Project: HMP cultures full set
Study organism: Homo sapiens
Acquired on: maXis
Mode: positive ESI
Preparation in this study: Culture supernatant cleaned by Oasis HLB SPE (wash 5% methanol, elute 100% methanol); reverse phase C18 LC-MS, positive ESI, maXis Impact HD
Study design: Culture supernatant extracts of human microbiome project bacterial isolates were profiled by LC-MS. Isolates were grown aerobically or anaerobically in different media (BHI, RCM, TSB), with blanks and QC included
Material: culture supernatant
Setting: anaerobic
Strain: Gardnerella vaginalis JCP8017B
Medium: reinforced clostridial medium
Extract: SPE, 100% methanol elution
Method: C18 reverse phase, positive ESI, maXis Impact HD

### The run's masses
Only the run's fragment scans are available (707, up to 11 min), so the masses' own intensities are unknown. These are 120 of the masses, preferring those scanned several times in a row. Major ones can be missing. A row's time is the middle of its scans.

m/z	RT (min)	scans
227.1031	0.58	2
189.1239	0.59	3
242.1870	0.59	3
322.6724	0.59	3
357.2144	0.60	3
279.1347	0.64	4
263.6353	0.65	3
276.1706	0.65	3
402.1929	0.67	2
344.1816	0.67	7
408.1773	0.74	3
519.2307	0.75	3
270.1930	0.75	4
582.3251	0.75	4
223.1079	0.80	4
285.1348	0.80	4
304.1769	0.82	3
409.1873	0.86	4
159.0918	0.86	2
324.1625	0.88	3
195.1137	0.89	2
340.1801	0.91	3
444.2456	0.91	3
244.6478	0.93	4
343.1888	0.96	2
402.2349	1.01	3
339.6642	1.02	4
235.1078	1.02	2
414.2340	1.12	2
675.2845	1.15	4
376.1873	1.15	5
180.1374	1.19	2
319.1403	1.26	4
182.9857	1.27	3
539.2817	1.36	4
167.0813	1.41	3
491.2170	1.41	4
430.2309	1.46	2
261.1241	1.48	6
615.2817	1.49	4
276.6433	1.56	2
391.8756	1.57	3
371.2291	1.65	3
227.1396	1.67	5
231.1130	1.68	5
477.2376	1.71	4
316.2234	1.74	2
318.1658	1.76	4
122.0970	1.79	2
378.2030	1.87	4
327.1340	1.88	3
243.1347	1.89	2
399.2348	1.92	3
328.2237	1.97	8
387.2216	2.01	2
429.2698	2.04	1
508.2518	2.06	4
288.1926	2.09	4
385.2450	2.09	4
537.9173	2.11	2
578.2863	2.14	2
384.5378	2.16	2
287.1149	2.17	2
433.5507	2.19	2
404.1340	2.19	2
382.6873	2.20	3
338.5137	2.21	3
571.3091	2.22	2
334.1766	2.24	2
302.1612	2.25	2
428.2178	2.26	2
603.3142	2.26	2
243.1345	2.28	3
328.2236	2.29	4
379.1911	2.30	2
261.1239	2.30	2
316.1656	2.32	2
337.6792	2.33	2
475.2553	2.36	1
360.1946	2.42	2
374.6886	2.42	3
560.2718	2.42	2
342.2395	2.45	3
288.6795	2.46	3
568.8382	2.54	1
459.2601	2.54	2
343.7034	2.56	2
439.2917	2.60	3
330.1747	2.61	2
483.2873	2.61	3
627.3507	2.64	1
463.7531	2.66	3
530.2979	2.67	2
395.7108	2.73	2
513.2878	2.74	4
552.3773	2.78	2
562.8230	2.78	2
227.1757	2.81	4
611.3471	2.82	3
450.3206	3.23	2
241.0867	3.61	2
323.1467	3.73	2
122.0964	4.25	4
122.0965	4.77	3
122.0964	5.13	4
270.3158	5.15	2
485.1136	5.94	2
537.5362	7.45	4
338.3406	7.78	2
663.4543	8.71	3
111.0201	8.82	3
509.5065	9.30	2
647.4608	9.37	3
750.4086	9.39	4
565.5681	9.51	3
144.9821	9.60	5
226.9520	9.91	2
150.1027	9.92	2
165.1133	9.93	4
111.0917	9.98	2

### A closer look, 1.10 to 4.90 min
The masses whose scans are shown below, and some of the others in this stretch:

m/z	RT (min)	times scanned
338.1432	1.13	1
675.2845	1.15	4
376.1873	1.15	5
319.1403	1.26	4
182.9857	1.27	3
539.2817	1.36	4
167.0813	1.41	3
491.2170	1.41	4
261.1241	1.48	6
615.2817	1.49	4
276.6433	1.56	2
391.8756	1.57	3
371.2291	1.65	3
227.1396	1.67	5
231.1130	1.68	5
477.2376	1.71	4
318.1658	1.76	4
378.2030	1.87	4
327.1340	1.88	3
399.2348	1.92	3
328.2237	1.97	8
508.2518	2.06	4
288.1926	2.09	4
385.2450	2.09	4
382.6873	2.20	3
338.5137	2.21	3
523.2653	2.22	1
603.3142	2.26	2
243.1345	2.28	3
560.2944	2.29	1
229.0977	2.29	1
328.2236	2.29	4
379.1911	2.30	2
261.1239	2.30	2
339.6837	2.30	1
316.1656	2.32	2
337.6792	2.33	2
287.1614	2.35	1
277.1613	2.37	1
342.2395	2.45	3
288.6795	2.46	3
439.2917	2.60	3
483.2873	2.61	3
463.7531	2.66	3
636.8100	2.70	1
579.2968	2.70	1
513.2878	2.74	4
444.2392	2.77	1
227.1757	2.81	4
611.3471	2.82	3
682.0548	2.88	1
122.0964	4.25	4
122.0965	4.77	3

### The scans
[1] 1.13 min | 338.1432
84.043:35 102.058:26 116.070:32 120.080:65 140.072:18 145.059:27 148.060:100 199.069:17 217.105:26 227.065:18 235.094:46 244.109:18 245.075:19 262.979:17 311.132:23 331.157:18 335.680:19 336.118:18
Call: Losses from the precursor: HCN to 311.132. Fragments with one fitting formula: 116.070 C5H10NO2+.

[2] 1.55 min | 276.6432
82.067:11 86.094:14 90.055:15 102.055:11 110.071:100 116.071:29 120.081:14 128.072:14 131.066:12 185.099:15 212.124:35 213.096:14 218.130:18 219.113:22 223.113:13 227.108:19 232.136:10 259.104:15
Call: Unassigned.

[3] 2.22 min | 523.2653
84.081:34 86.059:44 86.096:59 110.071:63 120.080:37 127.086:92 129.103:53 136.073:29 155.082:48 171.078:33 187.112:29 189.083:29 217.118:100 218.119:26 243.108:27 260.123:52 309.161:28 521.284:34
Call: Fragments with one fitting formula: 86.096 C5H12N+, 86.059 C4H8NO+, 84.081 C5H10N+. Commonly read as 86.096 (leucine or isoleucine immonium), 84.081 (lysine or pipecolate immonium), though other structures fit.

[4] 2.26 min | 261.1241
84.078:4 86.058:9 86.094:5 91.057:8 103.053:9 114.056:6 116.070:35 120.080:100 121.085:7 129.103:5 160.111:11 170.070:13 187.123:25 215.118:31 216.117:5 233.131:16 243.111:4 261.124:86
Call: Likely cyclo(-L-Phe-D-6-Hyp), O=C1C(Cc2ccccc2)N=C(O)C2(O)CCCN12 or a close isomer (C14H16N2O3, [M+H]+). (p = 0.71). Likely class: Carboxylic acids and derivatives.
Peak assignments: 261.124 precursor; 215.118 C13H15N2O+ loss of CH2O2; 187.123 C12H15N2+ loss of C2H2O3; 170.070 C7H10N2O3+•; 160.111 C11H14N+ loss of C3H3NO3; 120.080 C8H10N+ loss of C6H7NO3; 116.070 C5H10NO2+ loss of C9H7NO

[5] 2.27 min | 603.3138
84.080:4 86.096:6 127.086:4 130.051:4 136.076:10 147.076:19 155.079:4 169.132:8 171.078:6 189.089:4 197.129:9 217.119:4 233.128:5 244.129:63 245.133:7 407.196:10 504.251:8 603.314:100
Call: Likely CC(C)C(N)C(=O)N1CCCC1C(=O)NC(Cc1ccc(O)cc1)C(=O)N1CCCC1C(=O)NC(CCC(N)=O)C(=O)O or a close isomer (C29H42N6O8, [M+H]+). (p = 0.74).
Peak assignments: 603.314 precursor; 504.251 C27H32N6O4+•; 407.196 C24H27N2O4+ loss of C5H16N4O4; 244.129 C10H18N3O4+; 233.128 C13H17N2O2+; 197.129 C10H17N2O2+; 189.089 C8H9N6+; 147.076 C5H11N2O3+; 136.076 C8H10NO+; 130.051 C5H8NO3+; 127.086 C6H11N2O+; 86.096 C5H12N+; 84.080 C5H10N+

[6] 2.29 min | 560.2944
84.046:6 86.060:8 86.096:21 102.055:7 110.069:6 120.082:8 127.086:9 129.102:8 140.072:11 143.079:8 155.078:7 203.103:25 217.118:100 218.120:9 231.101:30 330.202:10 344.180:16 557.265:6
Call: C24H42N5O10+; most likely C24H41N5O10 as [M+H]+. No structure assigned. This scan alone may not settle the call. (p = 0.88).
Peak assignments: 344.180 C15H26N3O6+; 330.202 C15H28N3O5+; 231.101 C14H15O3+; 217.118 C9H17N2O4+; 203.103 C8H15N2O4+; 129.102 C6H13N2O+; 127.086 C6H11N2O+; 120.082 C8H10N+; 102.055 C4H8NO2+; 86.096 C5H12N+; 86.060 C4H8NO+
Candidates for C24H41N5O10 [M+H]+, with the chance of each: CCC(C)C(NC(=O)C(CCC(=O)O)NC(=O)C(N)C(C)O)C(=O)N1CCCC1C(=O)NC(C(=O)O)C(C)O (in silico), p=10%; CC(C)CC(NC(=O)C(CCC(=O)O)NC(=O)C(N)C(C)O)C(=O)N1CCCC1C(=O)NC(C(=O)O)C(C)O (in silico), p=6%; not listed, p=84%

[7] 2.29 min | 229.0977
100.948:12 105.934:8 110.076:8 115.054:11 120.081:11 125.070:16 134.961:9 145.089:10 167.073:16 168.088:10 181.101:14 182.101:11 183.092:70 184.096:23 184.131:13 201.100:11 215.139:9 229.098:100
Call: Tentatively CC1=NC(C(=O)O)Cc2c1[nH]c1ccccc21 (C13H12N2O2, [M+H]+). This scan alone may not settle the call. (p = 0.56).
Peak assignments: 229.098 precursor; 183.092 C12H11N2+ loss of CH2O2; 167.073 C12H9N+•; 145.089 C10H11N+•; 125.070 C6H9N2O+ loss of C7H4O; 120.081 C8H10N+ loss of C5H3NO2; 115.054 C9H7+ loss of C4H6N2O2
Candidates for C13H12N2O2 [M+H]+, with the chance of each: CC1=NC(C(=O)O)Cc2c1[nH]c1ccccc21, p=56%; not listed, p=44%

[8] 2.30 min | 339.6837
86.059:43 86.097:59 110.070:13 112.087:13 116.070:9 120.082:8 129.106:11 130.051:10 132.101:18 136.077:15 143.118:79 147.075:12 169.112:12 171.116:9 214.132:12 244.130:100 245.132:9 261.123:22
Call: Fragments with one fitting formula: 136.077 C8H10NO+, 130.051 C5H8NO3+, 116.070 C5H10NO2+, 86.097 C5H12N+, 86.059 C4H8NO+. Commonly read as 86.097 (leucine or isoleucine immonium), though other structures fit.

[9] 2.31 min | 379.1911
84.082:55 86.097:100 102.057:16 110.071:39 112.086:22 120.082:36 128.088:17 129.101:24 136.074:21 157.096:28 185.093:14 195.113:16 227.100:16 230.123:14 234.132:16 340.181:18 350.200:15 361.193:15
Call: Fragments with one fitting formula: 86.097 C5H12N+, 84.082 C5H10N+. Commonly read as 86.097 (leucine or isoleucine immonium), 84.082 (lysine or pipecolate immonium), though other structures fit.

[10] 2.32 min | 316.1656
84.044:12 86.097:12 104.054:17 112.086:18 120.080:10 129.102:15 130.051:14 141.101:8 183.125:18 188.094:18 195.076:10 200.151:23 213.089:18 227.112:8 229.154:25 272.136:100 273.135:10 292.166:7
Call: Best ion formula, uncertain: C17H22N3O3+. This ion alone may not settle the call.

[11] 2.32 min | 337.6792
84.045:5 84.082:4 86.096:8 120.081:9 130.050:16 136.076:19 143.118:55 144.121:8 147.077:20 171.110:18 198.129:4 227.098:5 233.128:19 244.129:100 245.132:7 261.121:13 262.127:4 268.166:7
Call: Fragments with one fitting formula: 136.076 C8H10NO+, 130.050 C5H8NO3+, 120.081 C8H10N+, 86.096 C5H12N+. Commonly read as 136.076 (tyrosine immonium), though other structures fit.

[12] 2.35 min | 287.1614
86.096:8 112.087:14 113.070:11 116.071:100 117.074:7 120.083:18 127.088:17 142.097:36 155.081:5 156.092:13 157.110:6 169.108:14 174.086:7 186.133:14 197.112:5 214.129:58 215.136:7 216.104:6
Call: Fragments with one fitting formula: 127.088 C6H11N2O+, 116.071 C5H10NO2+, 86.096 C5H12N+.

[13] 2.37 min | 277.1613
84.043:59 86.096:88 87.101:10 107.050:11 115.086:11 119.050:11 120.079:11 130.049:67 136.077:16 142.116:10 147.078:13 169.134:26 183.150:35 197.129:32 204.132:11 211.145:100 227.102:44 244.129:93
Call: Fragments with one fitting formula: 115.086 C5H11N2O+, 107.050 C7H7O+, 86.096 C5H12N+. Commonly read as 86.096 (leucine or isoleucine immonium), though other structures fit.

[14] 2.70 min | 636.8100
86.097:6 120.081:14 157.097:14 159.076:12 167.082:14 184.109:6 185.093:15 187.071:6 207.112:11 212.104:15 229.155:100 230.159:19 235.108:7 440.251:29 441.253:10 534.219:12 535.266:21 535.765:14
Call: Fragments with one fitting formula: 120.081 C8H10N+, 86.097 C5H12N+.

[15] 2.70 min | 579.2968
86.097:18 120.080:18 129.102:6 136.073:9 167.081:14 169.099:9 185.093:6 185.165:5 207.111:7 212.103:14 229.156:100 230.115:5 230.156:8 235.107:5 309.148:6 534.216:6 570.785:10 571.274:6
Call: Fragments with one fitting formula: 120.080 C8H10N+, 86.097 C5H12N+. Commonly read as 120.080 (phenylalanine immonium), 86.097 (leucine or isoleucine immonium), though other structures fit.

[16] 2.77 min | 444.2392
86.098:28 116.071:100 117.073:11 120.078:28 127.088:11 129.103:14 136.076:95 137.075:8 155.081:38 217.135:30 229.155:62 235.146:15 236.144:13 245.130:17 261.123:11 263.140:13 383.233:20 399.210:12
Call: Fragments with one fitting formula: 136.076 C8H10NO+, 127.088 C6H11N2O+, 116.071 C5H10NO2+. Commonly read as 136.076 (tyrosine immonium), though other structures fit.

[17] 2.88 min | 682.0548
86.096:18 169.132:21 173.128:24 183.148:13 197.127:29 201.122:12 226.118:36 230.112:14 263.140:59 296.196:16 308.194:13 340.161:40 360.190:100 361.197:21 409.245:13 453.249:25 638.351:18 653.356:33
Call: Fragments with one fitting formula: 86.096 C5H12N+. Commonly read as 86.096 (leucine or isoleucine immonium), though other structures fit.

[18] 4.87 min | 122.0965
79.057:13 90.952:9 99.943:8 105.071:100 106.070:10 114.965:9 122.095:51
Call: Composition C8H12N+; not identified further. (p = 0.97). Likely class: Benzene and substituted derivatives. This scan alone may not settle the call.
Peak assignments: 122.095 precursor; 105.071 C8H9+ loss of NH3

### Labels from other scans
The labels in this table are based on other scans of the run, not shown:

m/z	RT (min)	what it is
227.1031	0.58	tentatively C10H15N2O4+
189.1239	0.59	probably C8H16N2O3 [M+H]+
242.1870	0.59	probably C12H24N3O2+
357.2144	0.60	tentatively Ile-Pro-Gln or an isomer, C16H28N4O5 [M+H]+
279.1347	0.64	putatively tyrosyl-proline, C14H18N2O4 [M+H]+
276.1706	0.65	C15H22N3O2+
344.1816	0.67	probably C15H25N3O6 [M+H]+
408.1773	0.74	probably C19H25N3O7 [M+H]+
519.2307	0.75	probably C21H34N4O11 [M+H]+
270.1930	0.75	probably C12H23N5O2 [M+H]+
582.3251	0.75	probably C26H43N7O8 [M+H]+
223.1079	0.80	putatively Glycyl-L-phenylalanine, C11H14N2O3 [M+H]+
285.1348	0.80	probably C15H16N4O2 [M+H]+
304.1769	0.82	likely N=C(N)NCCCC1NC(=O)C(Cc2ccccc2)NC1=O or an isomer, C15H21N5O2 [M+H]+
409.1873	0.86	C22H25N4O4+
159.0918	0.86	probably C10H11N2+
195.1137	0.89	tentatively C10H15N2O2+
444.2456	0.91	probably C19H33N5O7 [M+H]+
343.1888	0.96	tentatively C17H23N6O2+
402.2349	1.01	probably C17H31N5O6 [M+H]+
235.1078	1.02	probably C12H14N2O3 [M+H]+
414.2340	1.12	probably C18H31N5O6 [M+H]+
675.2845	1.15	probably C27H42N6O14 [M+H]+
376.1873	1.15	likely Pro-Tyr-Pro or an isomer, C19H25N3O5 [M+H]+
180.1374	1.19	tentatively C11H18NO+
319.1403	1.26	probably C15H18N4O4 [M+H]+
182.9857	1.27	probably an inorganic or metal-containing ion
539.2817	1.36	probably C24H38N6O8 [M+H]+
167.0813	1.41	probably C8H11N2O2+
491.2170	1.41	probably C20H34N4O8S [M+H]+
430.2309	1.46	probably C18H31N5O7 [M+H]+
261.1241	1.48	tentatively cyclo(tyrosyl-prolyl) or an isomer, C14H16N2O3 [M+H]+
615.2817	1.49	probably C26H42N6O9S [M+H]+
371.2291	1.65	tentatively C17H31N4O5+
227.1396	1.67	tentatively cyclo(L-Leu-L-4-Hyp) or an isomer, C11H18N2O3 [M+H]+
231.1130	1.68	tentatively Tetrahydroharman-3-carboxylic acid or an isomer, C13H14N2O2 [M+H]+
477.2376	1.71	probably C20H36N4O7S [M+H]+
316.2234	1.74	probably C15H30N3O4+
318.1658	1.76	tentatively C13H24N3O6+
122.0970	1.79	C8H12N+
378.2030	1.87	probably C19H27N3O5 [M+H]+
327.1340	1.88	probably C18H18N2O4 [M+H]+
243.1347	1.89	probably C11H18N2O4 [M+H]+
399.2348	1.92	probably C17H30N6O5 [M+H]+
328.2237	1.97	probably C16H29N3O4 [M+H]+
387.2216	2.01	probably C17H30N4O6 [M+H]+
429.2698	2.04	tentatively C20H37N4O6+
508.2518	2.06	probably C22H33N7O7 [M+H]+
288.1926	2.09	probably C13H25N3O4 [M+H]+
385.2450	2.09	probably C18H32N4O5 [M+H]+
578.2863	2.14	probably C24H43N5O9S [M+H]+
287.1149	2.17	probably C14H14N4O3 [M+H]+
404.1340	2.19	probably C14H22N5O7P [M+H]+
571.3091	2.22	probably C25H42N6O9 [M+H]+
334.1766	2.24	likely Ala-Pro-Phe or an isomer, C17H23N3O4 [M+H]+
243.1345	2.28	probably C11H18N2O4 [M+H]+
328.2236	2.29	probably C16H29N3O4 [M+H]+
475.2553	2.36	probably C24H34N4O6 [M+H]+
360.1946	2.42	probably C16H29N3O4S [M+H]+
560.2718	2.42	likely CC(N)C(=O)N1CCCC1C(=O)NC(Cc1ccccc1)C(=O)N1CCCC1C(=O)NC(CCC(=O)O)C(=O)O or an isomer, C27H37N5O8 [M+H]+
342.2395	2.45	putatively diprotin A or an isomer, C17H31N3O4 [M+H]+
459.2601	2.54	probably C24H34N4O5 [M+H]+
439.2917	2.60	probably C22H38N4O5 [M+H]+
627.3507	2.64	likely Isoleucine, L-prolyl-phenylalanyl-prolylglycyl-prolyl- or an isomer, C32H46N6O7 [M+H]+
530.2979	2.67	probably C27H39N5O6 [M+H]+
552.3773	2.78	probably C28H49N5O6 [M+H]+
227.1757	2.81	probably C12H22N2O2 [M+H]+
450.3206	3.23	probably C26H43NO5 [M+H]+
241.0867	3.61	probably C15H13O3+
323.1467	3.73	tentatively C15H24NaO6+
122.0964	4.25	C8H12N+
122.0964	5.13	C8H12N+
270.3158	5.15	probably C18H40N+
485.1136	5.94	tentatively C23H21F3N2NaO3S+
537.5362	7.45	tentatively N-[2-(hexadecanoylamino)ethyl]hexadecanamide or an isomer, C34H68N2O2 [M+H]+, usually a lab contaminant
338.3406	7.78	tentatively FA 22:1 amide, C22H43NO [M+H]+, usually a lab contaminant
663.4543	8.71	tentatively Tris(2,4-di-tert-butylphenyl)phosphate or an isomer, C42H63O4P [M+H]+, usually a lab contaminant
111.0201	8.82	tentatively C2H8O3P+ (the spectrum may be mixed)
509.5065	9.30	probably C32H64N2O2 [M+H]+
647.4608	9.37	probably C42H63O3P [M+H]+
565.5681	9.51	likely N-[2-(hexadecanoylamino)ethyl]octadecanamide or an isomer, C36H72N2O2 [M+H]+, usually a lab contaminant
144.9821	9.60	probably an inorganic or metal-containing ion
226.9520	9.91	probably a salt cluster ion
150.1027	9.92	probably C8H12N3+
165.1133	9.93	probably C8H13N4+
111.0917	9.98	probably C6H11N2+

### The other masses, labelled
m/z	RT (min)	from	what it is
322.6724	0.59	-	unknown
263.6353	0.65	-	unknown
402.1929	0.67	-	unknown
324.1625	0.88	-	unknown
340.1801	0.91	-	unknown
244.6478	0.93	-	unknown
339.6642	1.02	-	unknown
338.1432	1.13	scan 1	unknown
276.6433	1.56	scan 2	unknown
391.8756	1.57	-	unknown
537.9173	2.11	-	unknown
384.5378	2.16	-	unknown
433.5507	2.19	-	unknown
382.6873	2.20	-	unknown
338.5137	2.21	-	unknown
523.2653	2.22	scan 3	unknown
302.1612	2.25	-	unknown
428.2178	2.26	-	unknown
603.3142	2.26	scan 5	likely CC(C)C(N)C(=O)N1CCCC1C(=O)NC(Cc1ccc(O)cc1)C(=O)N1CCCC1C(=O)NC(CCC(N)=O)C(=O)O or an isomer, C29H42N6O8 [M+H]+
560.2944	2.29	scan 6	probably C24H41N5O10 [M+H]+
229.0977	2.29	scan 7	tentatively CC1=NC(C(=O)O)Cc2c1[nH]c1ccccc21, C13H12N2O2 [M+H]+
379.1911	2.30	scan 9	unknown
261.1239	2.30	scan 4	likely cyclo(-L-Phe-D-6-Hyp) or an isomer, C14H16N2O3 [M+H]+
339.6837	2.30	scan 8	unknown
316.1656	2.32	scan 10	tentatively C17H22N3O3+
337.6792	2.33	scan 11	unknown
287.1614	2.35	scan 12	unknown
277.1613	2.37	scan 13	unknown
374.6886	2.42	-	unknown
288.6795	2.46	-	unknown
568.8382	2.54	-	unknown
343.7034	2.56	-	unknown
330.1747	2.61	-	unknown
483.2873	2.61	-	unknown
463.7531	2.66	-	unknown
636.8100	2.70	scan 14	unknown
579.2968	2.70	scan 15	unknown
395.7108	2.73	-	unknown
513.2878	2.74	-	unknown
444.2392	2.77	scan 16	unknown
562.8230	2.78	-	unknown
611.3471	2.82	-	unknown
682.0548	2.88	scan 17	unknown
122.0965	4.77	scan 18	probably C8H12N+
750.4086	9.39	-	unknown